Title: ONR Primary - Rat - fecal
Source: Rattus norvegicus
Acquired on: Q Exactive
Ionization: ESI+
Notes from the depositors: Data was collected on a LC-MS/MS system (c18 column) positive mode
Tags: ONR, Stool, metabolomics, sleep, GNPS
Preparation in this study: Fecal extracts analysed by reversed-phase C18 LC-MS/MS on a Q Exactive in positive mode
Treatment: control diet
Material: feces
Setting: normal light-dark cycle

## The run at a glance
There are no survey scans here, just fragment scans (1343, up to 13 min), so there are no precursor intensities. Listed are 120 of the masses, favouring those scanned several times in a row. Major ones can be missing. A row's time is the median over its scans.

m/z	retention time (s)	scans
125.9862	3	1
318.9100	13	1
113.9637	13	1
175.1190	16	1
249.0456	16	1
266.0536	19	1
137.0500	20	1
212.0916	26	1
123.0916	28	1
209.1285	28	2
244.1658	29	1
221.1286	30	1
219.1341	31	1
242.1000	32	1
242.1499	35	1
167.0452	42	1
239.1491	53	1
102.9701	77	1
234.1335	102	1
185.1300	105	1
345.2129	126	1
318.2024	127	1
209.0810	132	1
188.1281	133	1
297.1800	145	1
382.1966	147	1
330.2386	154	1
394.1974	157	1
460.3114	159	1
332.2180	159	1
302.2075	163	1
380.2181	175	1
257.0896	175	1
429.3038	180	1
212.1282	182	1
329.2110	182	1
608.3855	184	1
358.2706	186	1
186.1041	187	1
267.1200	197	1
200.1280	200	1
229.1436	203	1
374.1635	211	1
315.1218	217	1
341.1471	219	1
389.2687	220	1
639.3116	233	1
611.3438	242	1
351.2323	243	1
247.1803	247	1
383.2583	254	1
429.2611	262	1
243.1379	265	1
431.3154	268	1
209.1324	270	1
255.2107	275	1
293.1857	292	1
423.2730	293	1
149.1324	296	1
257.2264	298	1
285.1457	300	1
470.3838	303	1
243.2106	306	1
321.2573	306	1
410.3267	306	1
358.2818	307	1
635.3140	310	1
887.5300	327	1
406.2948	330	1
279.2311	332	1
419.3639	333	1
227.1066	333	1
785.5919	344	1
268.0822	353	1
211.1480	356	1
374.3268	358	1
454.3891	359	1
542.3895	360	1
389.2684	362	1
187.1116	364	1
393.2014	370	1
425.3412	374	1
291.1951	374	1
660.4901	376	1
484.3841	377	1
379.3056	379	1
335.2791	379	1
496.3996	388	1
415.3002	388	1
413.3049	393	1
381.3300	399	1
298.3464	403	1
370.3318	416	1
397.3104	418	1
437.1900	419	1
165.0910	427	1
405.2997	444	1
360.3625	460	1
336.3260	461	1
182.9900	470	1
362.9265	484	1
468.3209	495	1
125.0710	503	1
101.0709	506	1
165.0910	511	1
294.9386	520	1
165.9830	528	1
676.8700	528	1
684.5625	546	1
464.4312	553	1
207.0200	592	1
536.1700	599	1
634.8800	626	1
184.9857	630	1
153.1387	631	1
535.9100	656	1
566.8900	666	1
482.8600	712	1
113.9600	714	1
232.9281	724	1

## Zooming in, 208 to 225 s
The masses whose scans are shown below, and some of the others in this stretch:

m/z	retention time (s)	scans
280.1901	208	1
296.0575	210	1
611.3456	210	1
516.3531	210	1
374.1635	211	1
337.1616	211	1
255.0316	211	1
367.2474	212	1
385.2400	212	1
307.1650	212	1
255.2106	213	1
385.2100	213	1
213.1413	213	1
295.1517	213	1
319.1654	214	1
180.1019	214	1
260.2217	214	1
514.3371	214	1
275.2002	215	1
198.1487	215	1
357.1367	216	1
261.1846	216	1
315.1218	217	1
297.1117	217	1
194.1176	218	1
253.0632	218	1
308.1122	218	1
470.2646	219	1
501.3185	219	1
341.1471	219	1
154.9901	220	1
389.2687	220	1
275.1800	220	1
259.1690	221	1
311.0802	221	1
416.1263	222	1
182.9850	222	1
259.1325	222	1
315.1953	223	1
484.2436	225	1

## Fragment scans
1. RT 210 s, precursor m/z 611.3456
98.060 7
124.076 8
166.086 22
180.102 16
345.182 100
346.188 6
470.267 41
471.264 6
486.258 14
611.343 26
Ion C33H47N4O7+, likely [M+H]+ of C33H46N4O7; structure open. Likely class: Tetrapyrroles and derivatives.
Chance of each structure for C33H46N4O7 [M+H]+:
- 0.09 CCC1C(C=C2NC(Cc3[nH]c(CC4NC(=O)C(C(C)O)=C4C)c(C)c3CCC(=O)O)=C(CCC(=O)O)C2C)NC(=O)C1C
- 0.07 CCC1C(CC2=NC(Cc3[nH]c(CC4NC(=O)C(CCO)=C4C)c(C)c3CCC(=O)O)C(CCC(=O)O)=C2C)NC(=O)C1C (in silico)
- 0.04 CCC1=C(C)C(Cc2[nH]c(Cc3[nH]c(CC4NC(=O)C(C)C4CCO)c(C)c3CCC(=O)O)c(CCC(=O)O)c2C)NC1=O (in silico)
- 0.80 none of these
Annotated peaks:
- 611.343 precursor
- 486.258 C26H36N3O6+
- 471.264 C30H35N2O3+
- 345.182 C19H25N2O4+
- 180.102 C10H14NO2+
- 166.086 C9H12NO2+
- 124.076 C7H10NO+
- 98.060 C5H8NO+

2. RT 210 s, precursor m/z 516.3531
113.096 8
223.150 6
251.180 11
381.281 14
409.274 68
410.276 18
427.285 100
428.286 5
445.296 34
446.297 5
Ion C27H50NO8+, likely [M+NH4]+ of C27H46O8; structure open. Likely class: Steroids and steroid derivatives.
Annotated peaks:
- 445.296 C27H41O5+
- 427.285 C27H39O4+
- 251.180 C19H23+
- 113.096 C7H13O+

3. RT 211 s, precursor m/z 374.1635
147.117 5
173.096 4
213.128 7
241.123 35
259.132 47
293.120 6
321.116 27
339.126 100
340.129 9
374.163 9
Ion C17H28NO6S+, likely [M+NH4]+ of C17H24O6S; structure open.
Annotated peaks:
- 374.163 precursor
- 339.126 C17H23O5S+ loss of H2O + NH3
- 321.116 C17H21O4S+ loss of 2 H2O + NH3
- 293.120 C16H21O3S+
- 259.132 C16H19O3+
- 241.123 C16H17O2+
- 213.128 C15H17O+
- 173.096 C12H13O+
- 147.117 C11H15+

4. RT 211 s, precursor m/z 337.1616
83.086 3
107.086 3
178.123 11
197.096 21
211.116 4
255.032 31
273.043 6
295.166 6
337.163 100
Low-mass fragments fit 107.086 C8H11+, 83.086 C6H11+. Formula: undetermined. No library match.

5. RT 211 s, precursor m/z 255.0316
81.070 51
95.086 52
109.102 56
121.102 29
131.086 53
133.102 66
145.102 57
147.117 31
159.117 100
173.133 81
Low-mass fragments fit 131.086 C10H11+, 81.070 C6H9+. Formula: undetermined. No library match.

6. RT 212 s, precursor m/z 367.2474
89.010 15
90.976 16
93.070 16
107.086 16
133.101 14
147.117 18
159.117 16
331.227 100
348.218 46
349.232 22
Best ion formula, uncertain: C21H35O5+.
Chance of each structure for C21H34O5 [M+H]+:
- 0.13 CC1(CCC(=O)O)C(CC(=O)O)CCC2C1CCC1(C)C2CCC1(C)O
- 0.87 none of these
Annotated peaks:
- 331.227 C21H31O3+ loss of 2 H2O
- 159.117 C12H15+
- 147.117 C11H15+
- 133.101 C10H13+
- 107.086 C8H11+
- 93.070 C7H9+

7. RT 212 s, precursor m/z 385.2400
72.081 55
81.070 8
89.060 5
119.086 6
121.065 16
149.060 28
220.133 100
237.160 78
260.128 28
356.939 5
Low-mass fragments fit 121.065 C8H9O+, 119.086 C9H11+, 89.060 C4H9O2+, 81.070 C6H9+, 72.081 C4H10N+. Formula: undetermined. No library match.

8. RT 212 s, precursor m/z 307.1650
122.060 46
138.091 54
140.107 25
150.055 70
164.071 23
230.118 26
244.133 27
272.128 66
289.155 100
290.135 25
Composition C16H23N2O4+; not identified further.
Annotated peaks:
- 289.155 C16H21N2O3+ loss of H2O
- 272.128 C16H18NO3+ loss of H2O + NH3
- 244.133 C15H18NO2+ loss of CH5NO2
- 230.118 C14H16NO2+ loss of C2H7NO2
- 164.071 C9H10NO2+
- 150.055 C8H8NO2+
- 140.107 C8H14NO+
- 138.091 C8H12NO+
- 122.060 C7H8NO+

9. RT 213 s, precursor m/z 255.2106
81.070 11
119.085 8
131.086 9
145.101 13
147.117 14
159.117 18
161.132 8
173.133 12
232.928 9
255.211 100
Composition C19H27+; not identified further.
Chance of each structure for C19H30O2 [M+H-2H2O]+:
- 0.08 CC12C=CCC1C1C(O)CC3CC(O)CCC3(C)C1CC2
- 0.05 CC12C=CC3C(CCC4CC(O)CCC43C)C1CCC2O
- 0.03 Cetadiol, CC12CCC3C(CC=C4CC(O)CCC43C)C1CC(O)C2
- 0.84 none of these
Annotated peaks:
- 255.211 precursor
- 173.133 C13H17+ loss of C6H10
- 161.132 C12H17+ loss of C7H10
- 159.117 C12H15+ loss of C7H12
- 147.117 C11H15+
- 145.101 C11H13+
- 131.086 C10H11+
- 119.085 C9H11+
- 81.070 C6H9+

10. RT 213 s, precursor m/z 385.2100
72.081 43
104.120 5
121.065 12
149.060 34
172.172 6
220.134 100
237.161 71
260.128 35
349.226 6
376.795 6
Low-mass fragments fit 121.065 C8H9O+, 72.081 C4H10N+. Candidate ion formulas, none certain: C20H30N2NaO4+, score 0.13. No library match.

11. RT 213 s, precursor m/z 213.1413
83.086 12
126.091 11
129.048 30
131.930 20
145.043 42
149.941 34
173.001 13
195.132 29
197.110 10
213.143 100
Neutral losses: H2O to 195.132. Low-mass fragments fit 83.086 C6H11+. Formula: undetermined. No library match.

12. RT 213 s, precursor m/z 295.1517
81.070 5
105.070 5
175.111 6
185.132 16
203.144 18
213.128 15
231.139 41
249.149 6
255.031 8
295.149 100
Low-mass fragments fit 105.070 C8H9+, 81.070 C6H9+. Formula: undetermined. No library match.

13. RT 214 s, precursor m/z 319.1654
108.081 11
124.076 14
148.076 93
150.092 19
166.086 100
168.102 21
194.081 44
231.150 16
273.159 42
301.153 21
Ion C17H23N2O4+, likely [M+H]+ of C17H22N2O4; structure open.
Annotated peaks:
- 273.159 C16H21N2O2+ loss of CH2O2
- 231.150 C14H19N2O+ loss of C3H4O3
- 194.081 C10H12NO3+
- 168.102 C9H14NO2+
- 166.086 C9H12NO2+
- 150.092 C9H12NO+
- 148.076 C9H10NO+
- 124.076 C7H10NO+
- 108.081 C7H10N+

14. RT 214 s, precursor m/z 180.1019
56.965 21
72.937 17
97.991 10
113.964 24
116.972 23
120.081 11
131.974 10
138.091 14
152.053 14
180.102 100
Composition C10H14NO2+; not identified further. A better scan would help confirm this.

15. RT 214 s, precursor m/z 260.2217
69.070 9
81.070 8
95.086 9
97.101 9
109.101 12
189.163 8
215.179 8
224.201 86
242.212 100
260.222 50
Ion C14H30NO3+, likely [M+H]+ of C14H29NO3; structure open. Likely class: Fatty Acyls.
Annotated peaks:
- 260.222 precursor
- 242.212 C14H28NO2+ loss of H2O
- 224.201 C14H26NO+ loss of 2 H2O
- 189.163 C14H21+
- 109.101 C8H13+
- 97.101 C7H13+
- 95.086 C7H11+
- 81.070 C6H9+
- 69.070 C5H9+

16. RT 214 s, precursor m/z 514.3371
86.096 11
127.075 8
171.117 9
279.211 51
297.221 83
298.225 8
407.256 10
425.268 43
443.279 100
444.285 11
Ion C27H48NO8+, likely [M+NH4]+ of C27H44O8; structure open.
Annotated peaks:
- 443.279 C27H39O5+
- 425.268 C27H37O4+
- 279.211 C21H27+
- 171.117 C13H15+
- 127.075 C7H11O2+

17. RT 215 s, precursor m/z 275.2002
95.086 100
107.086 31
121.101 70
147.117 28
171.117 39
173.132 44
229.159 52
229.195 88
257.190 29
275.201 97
Composition C18H27O2+; not identified further.
Annotated peaks:
- 275.201 precursor
- 257.190 C18H25O+ loss of H2O
- 229.195 C17H25+ loss of CH2O2
- 229.159 C16H21O+ loss of C2H6O
- 173.132 C13H17+
- 171.117 C13H15+
- 147.117 C11H15+
- 121.101 C9H13+
- 107.086 C8H11+
- 95.086 C7H11+

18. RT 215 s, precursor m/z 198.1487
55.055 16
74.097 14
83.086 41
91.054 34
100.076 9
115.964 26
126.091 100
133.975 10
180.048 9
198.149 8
Composition C11H20NO2+; not identified further.
Annotated peaks:
- 198.149 precursor
- 126.091 C7H12NO+ loss of C4H8O
- 100.076 C5H10NO+ loss of C6H10O
- 91.054 C7H7+
- 83.086 C6H11+
- 74.097 C4H12N+
- 55.055 C4H7+

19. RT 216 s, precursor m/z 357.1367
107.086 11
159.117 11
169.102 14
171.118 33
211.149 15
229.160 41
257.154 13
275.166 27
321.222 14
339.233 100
Best ion formula, uncertain: C17H25O6S+. Another ion of the same compound would help confirm this.
Annotated peaks:
- 275.166 C17H23O3+ loss of H2O3S
- 257.154 C17H21O2+
- 229.160 C16H21O+
- 211.149 C16H19+
- 171.118 C13H15+
- 169.102 C13H13+
- 159.117 C12H15+
- 107.086 C8H11+

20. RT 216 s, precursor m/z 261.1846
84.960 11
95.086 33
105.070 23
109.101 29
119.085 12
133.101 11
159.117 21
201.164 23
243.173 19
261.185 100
Level 4: C17H25O2+.
Annotated peaks:
- 261.185 precursor
- 201.164 C15H21+ loss of C2H4O2
- 159.117 C12H15+
- 133.101 C10H13+
- 119.085 C9H11+
- 109.101 C8H13+
- 105.070 C8H9+
- 95.086 C7H11+

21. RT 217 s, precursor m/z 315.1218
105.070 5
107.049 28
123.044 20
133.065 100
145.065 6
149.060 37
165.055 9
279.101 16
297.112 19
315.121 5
Ion C18H19O5+, likely [M+H]+ of C18H18O5; structure open. Likely class: Furanoid lignans.
Chance of each structure for C18H18O5 [M+H]+:
- 0.26 5-Hydroxyenterolactone, O=C1OCC(Cc2cccc(O)c2)C1Cc1cc(O)cc(O)c1
- 0.10 4'-Hydroxyenterolactone, O=C1OCC(Cc2ccc(O)c(O)c2)C1Cc1cccc(O)c1
- 0.08 4-Hydroxyenterolactone, O=C1OCC(Cc2cccc(O)c2)C1Cc1ccc(O)c(O)c1
- 0.04 6'-Hydroxyenterolactone, O=C1OCC(Cc2cc(O)ccc2O)C1Cc1cccc(O)c1
- 0.04 6-Hydroxyenterolactone, O=C1OCC(Cc2cccc(O)c2)C1Cc1cc(O)ccc1O
- 0.48 none of these
Annotated peaks:
- 315.121 precursor
- 297.112 C18H17O4+ loss of H2O
- 279.101 C18H15O3+ loss of 2 H2O
- 165.055 C9H9O3+
- 149.060 C9H9O2+
- 145.065 C10H9O+
- 133.065 C9H9O+
- 123.044 C7H7O2+
- 107.049 C7H7O+
- 105.070 C8H9+

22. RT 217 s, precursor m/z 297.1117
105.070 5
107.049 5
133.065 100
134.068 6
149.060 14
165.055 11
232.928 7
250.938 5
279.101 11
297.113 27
Comes out with scan 21, and together they fit one molecule, C18H18O5, as [M+H]+ there and [M+H-H2O]+ here. So this ion is probably C18H17O4+.
Annotated peaks:
- 297.113 precursor
- 279.101 C18H15O3+ loss of H2O
- 165.055 C9H9O3+
- 149.060 C9H9O2+
- 133.065 C9H9O+
- 107.049 C7H7O+
- 105.070 C8H9+

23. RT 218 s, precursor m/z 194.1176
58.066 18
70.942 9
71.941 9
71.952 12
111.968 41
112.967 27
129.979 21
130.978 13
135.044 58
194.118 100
Ion C11H16NO2+, likely [M]+ of C11H16NO2; structure open.

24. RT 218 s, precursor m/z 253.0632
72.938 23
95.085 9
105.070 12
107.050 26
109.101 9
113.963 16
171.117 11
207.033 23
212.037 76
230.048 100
Reads as iron adduct ion (FeC10H17N2O2+).

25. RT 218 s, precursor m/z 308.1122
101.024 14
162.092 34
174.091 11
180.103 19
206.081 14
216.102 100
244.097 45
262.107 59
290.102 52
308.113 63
Ion C15H18NO6+, likely [M+H]+ of C15H17NO6; structure open.
Annotated peaks:
- 308.113 precursor
- 290.102 C15H16NO5+ loss of H2O
- 262.107 C14H16NO4+ loss of CH2O2
- 244.097 C14H14NO3+ loss of CH2O2 + H2O
- 216.102 C13H14NO2+ loss of C2H4O4
- 206.081 C11H12NO3+
- 180.103 C10H14NO2+
- 174.091 C11H12NO+
- 162.092 C10H12NO+
- 101.024 C4H5O3+

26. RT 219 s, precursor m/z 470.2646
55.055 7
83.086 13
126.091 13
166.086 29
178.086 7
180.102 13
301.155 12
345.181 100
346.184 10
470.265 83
Best ion formula, uncertain: C26H36N3O5+. Possibly formed in the source.
Annotated peaks:
- 470.265 precursor
- 345.181 C19H25N2O4+
- 301.155 C17H21N2O3+
- 180.102 C10H14NO2+
- 178.086 C10H12NO2+
- 166.086 C9H12NO2+
- 126.091 C7H12NO+
- 83.086 C6H11+
- 55.055 C4H7+

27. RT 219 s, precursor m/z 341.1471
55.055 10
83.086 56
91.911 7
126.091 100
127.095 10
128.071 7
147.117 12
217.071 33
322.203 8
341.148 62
Best ion formula, uncertain: C17H22N2NaO4+. A better scan would help confirm this.
Annotated peaks:
- 341.148 precursor
- 217.071 C10H12NNaO3+•
- 147.117 C11H15+
- 128.071 C6H10NO2+
- 126.091 C7H12NO+
- 83.086 C6H11+
- 55.055 C4H7+

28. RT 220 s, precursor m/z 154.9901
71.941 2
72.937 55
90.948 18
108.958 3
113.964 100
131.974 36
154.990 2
Reads as inorganic or metal-containing ion.

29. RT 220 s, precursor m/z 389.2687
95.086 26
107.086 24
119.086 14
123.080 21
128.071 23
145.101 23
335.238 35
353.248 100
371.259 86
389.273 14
Composition C24H37O4+; not identified further. Likely class: Steroids and steroid derivatives.
Chance of each structure:
- 0.06 9(11),(5beta)-Cholenic acid-3alpha-ol-12-one, CC(CCC(=O)O)C1CCC2C3CCC4CC(O)CCC4(C)C3=CC(=O)C12C as [M+H]+
- 0.05 3beta,7alpha,12alpha-Trihydroxychol-5-en-24-oic Acid, CC(CCC(=O)O)C1CCC2C3C(O)C=C4CC(O)CCC4(C)C3CC(O)C12C as [M+H-H2O]+
- 0.89 none of these
Annotated peaks:
- 389.273 precursor
- 371.259 C24H35O3+ loss of H2O
- 353.248 C24H33O2+ loss of 2 H2O
- 335.238 C24H31O+ loss of 3 H2O
- 145.101 C11H13+
- 123.080 C8H11O+
- 119.086 C9H11+
- 107.086 C8H11+
- 95.086 C7H11+

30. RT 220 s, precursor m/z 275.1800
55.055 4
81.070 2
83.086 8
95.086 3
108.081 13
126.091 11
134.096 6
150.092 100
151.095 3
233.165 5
Low-mass fragments fit 126.091 C7H12NO+, 83.086 C6H11+. Formula: undetermined. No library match.

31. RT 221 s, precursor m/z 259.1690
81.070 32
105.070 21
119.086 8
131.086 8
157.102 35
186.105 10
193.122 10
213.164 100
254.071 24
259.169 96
Composition C17H23O2+; not identified further.
Annotated peaks:
- 259.169 precursor
- 213.164 C16H21+ loss of CH2O2
- 193.122 C12H17O2+ loss of C5H6
- 157.102 C12H13+
- 131.086 C10H11+
- 119.086 C9H11+
- 105.070 C8H9+
- 81.070 C6H9+

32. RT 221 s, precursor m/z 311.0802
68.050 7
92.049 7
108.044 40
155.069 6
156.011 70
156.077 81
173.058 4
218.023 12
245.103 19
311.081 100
Putatively Sulfadimethoxine (C12H14N4O4S, [M+H]+): c1cc(S(=O)(=O)Nc2cc(OC)nc(OC)n2)ccc1N Could also be Sulfadoxine (COc1ncnc(NS(=O)(=O)c2ccc(N)cc2)c1OC). (Benzene and substituted derivatives).
Annotated peaks:
- 311.081 precursor
- 245.103 C12H13N4O2+ loss of H2O2S
- 218.023 C6H8N3O4S+ loss of C6H7N
- 156.077 C6H10N3O2+
- 156.011 C6H6NO2S+
- 108.044 C6H6NO+
- 92.049 C6H6N+

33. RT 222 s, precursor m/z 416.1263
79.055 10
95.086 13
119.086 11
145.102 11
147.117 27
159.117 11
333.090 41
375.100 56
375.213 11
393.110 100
Low-mass fragments fit 159.117 C12H15+, 147.117 C11H15+, 145.102 C11H13+, 119.086 C9H11+, 95.086 C7H11+, 79.055 C6H7+. Formula: undetermined. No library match.

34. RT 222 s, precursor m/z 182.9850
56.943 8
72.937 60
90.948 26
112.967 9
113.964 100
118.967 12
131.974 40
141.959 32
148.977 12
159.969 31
Reads as inorganic or metal-containing ion.

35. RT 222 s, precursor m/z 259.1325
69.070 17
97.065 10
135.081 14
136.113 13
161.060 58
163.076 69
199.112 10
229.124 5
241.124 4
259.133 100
Composition C16H19O3+; not identified further.
Annotated peaks:
- 259.133 precursor
- 241.124 C16H17O2+ loss of H2O
- 199.112 C14H15O+ loss of C2H4O2
- 163.076 C10H11O2+ loss of C6H8O
- 161.060 C10H9O2+ loss of C6H10O
- 135.081 C9H11O+
- 97.065 C6H9O+
- 69.070 C5H9+

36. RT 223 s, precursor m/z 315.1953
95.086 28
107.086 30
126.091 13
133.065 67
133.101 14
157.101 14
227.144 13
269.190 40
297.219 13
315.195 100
Composition C20H27O3+; not identified further.
Annotated peaks:
- 315.195 precursor
- 269.190 C19H25O+ loss of CH2O2
- 227.144 C16H19O+ loss of C4H8O2
- 157.101 C12H13+
- 133.101 C10H13+
- 133.065 C9H9O+
- 107.086 C8H11+
- 95.086 C7H11+

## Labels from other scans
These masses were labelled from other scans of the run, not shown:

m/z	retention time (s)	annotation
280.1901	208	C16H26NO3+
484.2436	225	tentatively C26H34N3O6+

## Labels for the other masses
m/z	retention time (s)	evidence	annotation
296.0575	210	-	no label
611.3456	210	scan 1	probably C33H46N4O7 [M+H]+
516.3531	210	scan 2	probably C27H46O8 [M+NH4]+
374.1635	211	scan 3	probably C17H24O6S [M+NH4]+
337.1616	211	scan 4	no label
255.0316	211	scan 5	no label
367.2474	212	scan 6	tentatively C21H35O5+
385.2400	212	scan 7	no label
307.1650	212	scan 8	C16H23N2O4+
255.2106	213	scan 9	C19H27+
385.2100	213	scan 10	no label
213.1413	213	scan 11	no label
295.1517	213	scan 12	no label
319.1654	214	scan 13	probably C17H22N2O4 [M+H]+
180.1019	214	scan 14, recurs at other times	probably C10H14NO2+ (perhaps background, or a peak's tail)
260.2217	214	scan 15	probably C14H29NO3 [M+H]+
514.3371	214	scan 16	probably C27H44O8 [M+NH4]+
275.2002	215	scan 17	C18H27O2+
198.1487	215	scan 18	C11H20NO2+
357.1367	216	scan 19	tentatively C17H25O6S+
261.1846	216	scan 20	C17H25O2+
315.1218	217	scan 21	probably C18H18O5 [M+H]+
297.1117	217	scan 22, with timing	probably [M+H-H2O]+ of the molecule that gives 315.1218 (C18H18O5)
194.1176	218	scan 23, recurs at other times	probably C11H16NO2 [M]+ (perhaps background, or a peak's tail)
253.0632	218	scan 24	probably an iron adduct ion
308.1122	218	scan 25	probably C15H17NO6 [M+H]+
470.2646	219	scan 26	tentatively C26H36N3O5+
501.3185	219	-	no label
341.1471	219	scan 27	tentatively C17H22N2NaO4+
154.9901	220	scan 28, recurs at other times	probably an inorganic or metal-containing ion (perhaps background, or a peak's tail)
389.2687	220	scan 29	C24H37O4+
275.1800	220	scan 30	no label
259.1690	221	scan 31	C17H23O2+
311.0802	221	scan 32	putatively Sulfadimethoxine or an isomer, C12H14N4O4S [M+H]+, often an added standard
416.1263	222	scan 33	no label
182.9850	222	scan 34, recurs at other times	probably an inorganic or metal-containing ion (perhaps background, or a peak's tail)
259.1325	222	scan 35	C16H19O3+
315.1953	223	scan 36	C20H27O3+

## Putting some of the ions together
- At 217 s, 2 masses probably come from one molecule, C18H18O5: 315.1218 [M+H]+ and 297.1117 [M+H-H2O]+.